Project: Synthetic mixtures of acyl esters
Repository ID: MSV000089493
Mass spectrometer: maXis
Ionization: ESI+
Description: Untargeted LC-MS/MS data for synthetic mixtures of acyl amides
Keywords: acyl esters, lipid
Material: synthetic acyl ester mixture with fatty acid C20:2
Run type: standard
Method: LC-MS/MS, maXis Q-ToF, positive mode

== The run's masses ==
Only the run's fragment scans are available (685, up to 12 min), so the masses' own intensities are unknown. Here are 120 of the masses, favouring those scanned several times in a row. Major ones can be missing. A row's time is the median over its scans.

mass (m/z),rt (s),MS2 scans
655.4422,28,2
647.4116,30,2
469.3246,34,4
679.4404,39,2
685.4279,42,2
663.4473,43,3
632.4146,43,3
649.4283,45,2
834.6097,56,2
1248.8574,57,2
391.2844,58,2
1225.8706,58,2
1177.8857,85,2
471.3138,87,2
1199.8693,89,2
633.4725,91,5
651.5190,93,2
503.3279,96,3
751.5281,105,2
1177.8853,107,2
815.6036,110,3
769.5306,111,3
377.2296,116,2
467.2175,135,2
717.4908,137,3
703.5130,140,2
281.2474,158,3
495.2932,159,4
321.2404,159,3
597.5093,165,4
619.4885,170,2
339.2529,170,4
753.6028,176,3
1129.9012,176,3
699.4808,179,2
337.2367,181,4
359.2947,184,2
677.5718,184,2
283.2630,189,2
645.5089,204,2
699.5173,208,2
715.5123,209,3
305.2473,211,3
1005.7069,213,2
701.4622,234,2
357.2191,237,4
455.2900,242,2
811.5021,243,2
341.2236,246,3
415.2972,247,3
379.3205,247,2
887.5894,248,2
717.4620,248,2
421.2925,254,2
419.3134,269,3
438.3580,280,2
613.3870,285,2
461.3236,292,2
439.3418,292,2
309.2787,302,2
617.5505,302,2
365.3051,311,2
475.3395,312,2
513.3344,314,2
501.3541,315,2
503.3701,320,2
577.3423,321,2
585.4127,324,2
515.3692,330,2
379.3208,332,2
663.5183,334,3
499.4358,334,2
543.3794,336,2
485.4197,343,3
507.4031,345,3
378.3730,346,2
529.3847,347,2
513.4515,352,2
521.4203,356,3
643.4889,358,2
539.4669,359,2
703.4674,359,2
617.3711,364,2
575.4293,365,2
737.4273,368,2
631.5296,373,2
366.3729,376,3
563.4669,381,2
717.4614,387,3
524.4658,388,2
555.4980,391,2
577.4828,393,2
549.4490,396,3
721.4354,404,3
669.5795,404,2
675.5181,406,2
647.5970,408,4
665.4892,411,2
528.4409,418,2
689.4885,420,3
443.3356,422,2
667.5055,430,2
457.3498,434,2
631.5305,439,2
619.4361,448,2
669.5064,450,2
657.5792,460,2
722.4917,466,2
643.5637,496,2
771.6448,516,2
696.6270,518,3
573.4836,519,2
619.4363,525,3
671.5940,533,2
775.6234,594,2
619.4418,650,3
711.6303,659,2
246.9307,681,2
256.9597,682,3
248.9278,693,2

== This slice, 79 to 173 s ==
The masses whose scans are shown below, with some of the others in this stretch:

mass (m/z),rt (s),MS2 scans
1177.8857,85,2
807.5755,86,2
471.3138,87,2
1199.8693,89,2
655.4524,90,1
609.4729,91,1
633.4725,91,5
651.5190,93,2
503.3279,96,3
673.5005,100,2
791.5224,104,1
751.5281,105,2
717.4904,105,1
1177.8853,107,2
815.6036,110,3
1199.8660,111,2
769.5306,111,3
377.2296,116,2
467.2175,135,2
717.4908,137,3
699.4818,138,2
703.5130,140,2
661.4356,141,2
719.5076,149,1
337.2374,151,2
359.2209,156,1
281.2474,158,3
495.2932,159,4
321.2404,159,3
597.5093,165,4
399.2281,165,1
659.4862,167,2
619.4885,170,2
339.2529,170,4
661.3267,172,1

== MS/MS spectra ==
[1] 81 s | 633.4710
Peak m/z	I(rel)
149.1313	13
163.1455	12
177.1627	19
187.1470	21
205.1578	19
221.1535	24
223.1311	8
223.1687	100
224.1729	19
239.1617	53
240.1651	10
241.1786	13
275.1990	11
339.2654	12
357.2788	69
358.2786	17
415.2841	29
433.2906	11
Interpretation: Ion C38H65O7+, likely [M+H]+ of C38H64O7; structure open.

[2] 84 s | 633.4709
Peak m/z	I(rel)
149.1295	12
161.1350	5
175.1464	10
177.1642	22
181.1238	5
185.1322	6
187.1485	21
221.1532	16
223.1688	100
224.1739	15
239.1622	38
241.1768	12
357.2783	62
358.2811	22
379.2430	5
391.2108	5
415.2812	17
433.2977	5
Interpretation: Ion C38H65O7+, likely [M+H]+ of C38H64O7; structure open.

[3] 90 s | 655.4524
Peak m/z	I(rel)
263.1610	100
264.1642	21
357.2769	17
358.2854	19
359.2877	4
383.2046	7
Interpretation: Elutes with scan 1, and the two masses fit one molecule, C38H64O7, as [M+H]+ there and [M+Na]+ here. The ion is then C38H64NaO7+.

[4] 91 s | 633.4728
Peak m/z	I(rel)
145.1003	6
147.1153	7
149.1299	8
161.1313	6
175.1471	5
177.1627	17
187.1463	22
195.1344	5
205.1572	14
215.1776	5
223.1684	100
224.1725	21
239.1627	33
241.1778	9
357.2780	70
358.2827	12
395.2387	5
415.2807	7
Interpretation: Ion C38H65O7+, likely [M+H]+ of C38H64O7; structure open. Likely class: Steroids and steroid derivatives.

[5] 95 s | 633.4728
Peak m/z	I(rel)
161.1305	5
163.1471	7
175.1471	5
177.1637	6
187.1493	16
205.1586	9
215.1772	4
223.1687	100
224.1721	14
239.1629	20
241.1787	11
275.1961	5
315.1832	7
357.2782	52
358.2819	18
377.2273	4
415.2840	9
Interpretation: Ion C38H65O7+, likely [M+H]+ of C38H64O7; structure open.

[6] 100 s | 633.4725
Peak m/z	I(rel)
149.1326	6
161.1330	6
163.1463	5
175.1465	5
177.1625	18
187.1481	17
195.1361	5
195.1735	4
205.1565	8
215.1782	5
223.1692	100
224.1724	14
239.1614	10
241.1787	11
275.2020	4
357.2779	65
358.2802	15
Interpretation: Ion C38H65O7+, likely [M+H]+ of C38H64O7; structure open.

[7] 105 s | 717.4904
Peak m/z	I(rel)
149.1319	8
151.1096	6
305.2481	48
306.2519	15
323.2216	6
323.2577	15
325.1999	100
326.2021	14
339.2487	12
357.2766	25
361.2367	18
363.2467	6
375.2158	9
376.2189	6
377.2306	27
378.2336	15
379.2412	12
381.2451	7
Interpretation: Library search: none. Ranked ion formulas (unconfirmed): C37H69N2O11+, score 0.09.

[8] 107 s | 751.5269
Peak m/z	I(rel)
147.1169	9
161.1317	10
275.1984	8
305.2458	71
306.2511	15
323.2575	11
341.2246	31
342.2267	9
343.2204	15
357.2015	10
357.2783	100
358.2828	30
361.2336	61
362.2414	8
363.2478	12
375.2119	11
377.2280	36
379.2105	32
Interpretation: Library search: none. No formula scored well. Fragments with one fitting formula: 147.1169 C11H15+.

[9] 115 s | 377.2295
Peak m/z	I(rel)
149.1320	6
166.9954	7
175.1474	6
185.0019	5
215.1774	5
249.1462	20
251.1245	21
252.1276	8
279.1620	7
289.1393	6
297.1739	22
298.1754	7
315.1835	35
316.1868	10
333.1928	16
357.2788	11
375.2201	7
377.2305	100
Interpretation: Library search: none. No formula scored well.

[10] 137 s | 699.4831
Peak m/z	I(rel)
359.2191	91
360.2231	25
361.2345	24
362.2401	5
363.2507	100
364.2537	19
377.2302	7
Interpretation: Best ion formula, uncertain: C40H68NaO8+.

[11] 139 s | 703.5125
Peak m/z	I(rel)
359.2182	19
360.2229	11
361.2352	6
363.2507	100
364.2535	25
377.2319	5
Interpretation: The ion is C40H72NaO8+.

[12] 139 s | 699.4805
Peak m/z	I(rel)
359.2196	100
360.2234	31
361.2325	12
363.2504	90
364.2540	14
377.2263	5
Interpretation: Best ion formula, uncertain: C40H68NaO8+.

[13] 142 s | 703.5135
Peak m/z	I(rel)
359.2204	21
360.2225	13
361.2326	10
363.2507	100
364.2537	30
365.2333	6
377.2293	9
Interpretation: The ion is C40H72NaO8+.

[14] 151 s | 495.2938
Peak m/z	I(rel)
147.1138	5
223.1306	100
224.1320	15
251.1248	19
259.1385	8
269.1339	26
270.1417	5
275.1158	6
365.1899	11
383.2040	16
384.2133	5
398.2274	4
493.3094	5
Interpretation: Best ion formula, uncertain: C25H44NaO8+.

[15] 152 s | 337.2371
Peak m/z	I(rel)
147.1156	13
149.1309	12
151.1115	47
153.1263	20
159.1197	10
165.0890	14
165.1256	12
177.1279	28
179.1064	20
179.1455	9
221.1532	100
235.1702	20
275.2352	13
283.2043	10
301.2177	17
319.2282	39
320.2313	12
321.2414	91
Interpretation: Best ion formula, uncertain: C20H33O4+. This ion alone may not settle the call.

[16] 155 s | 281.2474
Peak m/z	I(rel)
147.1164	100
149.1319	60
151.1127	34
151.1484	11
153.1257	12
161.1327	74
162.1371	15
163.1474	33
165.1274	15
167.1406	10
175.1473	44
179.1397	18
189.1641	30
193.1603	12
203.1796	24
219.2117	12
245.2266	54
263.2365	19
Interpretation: Best ion formula, uncertain: C18H33O2+. This scan alone may not settle the call.

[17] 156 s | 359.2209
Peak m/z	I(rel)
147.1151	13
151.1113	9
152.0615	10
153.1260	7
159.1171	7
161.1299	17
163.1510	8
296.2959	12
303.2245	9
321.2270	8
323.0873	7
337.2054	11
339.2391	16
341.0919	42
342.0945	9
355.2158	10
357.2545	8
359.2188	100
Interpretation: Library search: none. No formula scored well. Fragments with one fitting formula: 159.1171 C12H15+, 151.1113 C10H15O+.

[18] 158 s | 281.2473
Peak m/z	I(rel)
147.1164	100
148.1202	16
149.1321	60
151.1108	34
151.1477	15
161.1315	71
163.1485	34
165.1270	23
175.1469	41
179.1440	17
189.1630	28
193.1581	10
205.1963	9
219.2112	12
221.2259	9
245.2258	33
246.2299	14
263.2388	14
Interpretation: Ion C18H33O2+, likely [M+H]+ of C18H32O2; structure open.

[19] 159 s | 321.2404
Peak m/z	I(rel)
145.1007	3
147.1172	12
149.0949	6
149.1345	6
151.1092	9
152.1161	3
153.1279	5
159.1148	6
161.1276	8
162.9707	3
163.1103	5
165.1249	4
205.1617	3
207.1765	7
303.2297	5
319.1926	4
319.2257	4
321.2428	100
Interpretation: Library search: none. No formula scored well. Precursor loses H2O to 303.2297. Fragments with one fitting formula: 145.1007 C11H13+.

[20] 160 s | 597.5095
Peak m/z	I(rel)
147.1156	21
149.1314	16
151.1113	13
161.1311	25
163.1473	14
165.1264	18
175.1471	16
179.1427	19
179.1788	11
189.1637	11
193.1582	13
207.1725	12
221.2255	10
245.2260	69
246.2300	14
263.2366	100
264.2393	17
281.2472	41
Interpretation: Level 3: related to *OC(CC=CCCCCCCCC(=O)O)CCCCCC with * = one 18:1 acyl chain, with +H2O2 (+34.0055 Da). So [M+H]+ of C36H68O6. Probably two hydroxyls across a double bond; the site is not known. Treat the relationship as a lead only.

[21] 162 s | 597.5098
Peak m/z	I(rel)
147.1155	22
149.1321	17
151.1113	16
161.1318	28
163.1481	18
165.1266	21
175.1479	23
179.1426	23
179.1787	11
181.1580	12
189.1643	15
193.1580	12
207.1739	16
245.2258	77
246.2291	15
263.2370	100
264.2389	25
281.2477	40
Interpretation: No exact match. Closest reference: *OC(CC=CCCCCCCCC(=O)O)CCCCCC with * = one 18:1 acyl chain ([M+H]+ 563.5034), shifted by +34.0055 (+H2O2). Formula C36H68O6, [M+H]+. Most simply two hydroxyls across a double bond, position undetermined. The link is tentative.

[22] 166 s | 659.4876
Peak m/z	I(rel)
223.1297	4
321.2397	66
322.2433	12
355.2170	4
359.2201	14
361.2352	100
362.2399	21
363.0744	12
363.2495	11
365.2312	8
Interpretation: Best ion formula, uncertain: C38H68NaO7+.

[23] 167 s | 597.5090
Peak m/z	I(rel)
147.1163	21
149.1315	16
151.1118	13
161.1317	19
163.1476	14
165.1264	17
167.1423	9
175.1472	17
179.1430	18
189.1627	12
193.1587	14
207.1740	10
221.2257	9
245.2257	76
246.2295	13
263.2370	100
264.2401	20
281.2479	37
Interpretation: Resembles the [M+H]+ spectrum of *OC(CC=CCCCCCCCC(=O)O)CCCCCC with * = one 18:1 acyl chain (m/z 563.5034); the precursor differs by +H2O2. Likely C36H68O6, observed as [M+H]+. Reads as two hydroxyls across a double bond. The link is tentative.

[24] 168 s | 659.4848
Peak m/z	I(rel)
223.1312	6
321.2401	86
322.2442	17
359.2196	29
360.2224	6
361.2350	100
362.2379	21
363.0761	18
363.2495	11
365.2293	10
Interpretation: Best ion formula, uncertain: C38H68NaO7+.

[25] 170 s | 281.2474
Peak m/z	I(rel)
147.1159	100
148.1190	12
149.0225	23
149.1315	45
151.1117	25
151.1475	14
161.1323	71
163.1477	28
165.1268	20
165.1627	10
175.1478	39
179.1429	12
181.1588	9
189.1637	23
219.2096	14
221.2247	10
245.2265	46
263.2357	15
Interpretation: The ion is C18H33O2+.

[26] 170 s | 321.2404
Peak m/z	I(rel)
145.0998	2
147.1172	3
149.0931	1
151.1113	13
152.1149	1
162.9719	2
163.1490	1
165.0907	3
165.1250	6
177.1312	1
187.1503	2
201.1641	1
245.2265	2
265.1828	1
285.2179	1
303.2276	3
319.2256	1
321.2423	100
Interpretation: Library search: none. Ranked ion formulas (unconfirmed): C18H34NaO3+, score 0.16. Fragments with one fitting formula: 151.1113 C10H15O+.

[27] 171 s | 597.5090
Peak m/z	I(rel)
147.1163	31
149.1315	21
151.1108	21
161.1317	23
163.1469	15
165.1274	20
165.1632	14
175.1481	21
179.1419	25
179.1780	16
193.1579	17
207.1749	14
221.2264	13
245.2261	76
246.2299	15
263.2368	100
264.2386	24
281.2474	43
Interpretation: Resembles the [M+H]+ spectrum of *OC(CC=CCCCCCCCC(=O)O)CCCCCC with * = one 18:1 acyl chain (m/z 563.5034); the precursor differs by +H2O2. Ion C36H69O6+, neutral C36H68O6. Most simply two hydroxyls across a double bond, position undetermined. The scaffold is a hypothesis.

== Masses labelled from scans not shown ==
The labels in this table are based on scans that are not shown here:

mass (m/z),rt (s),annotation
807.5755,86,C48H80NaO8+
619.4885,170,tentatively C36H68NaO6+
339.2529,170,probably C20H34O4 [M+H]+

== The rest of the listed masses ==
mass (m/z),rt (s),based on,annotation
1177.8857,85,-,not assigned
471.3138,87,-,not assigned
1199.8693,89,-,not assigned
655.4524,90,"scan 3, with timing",probably [M+Na]+ of the molecule that gives 633.4725 (C38H64O7)
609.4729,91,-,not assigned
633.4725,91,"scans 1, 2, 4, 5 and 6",probably C38H64O7 [M+H]+
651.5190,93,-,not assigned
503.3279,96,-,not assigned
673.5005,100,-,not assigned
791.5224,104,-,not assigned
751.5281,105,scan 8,not assigned
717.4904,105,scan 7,not assigned
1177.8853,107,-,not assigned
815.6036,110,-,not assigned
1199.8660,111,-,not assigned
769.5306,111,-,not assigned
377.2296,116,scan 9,not assigned
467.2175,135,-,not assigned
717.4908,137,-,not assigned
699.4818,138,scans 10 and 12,tentatively C40H68NaO8+
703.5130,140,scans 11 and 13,C40H72NaO8+
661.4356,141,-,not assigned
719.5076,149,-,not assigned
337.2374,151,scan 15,tentatively C20H33O4+
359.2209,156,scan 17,not assigned
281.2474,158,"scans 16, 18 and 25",probably C18H32O2 [M+H]+
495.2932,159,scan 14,tentatively C25H44NaO8+
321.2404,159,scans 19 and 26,not assigned
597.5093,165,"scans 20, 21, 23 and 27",probably C36H68O6 [M+H]+
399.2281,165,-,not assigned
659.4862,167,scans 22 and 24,tentatively C38H68NaO7+
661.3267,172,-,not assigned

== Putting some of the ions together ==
- At 91 s, 2 masses probably come from one molecule, C38H64O7: 633.4725 [M+H]+ and 655.4524 [M+Na]+.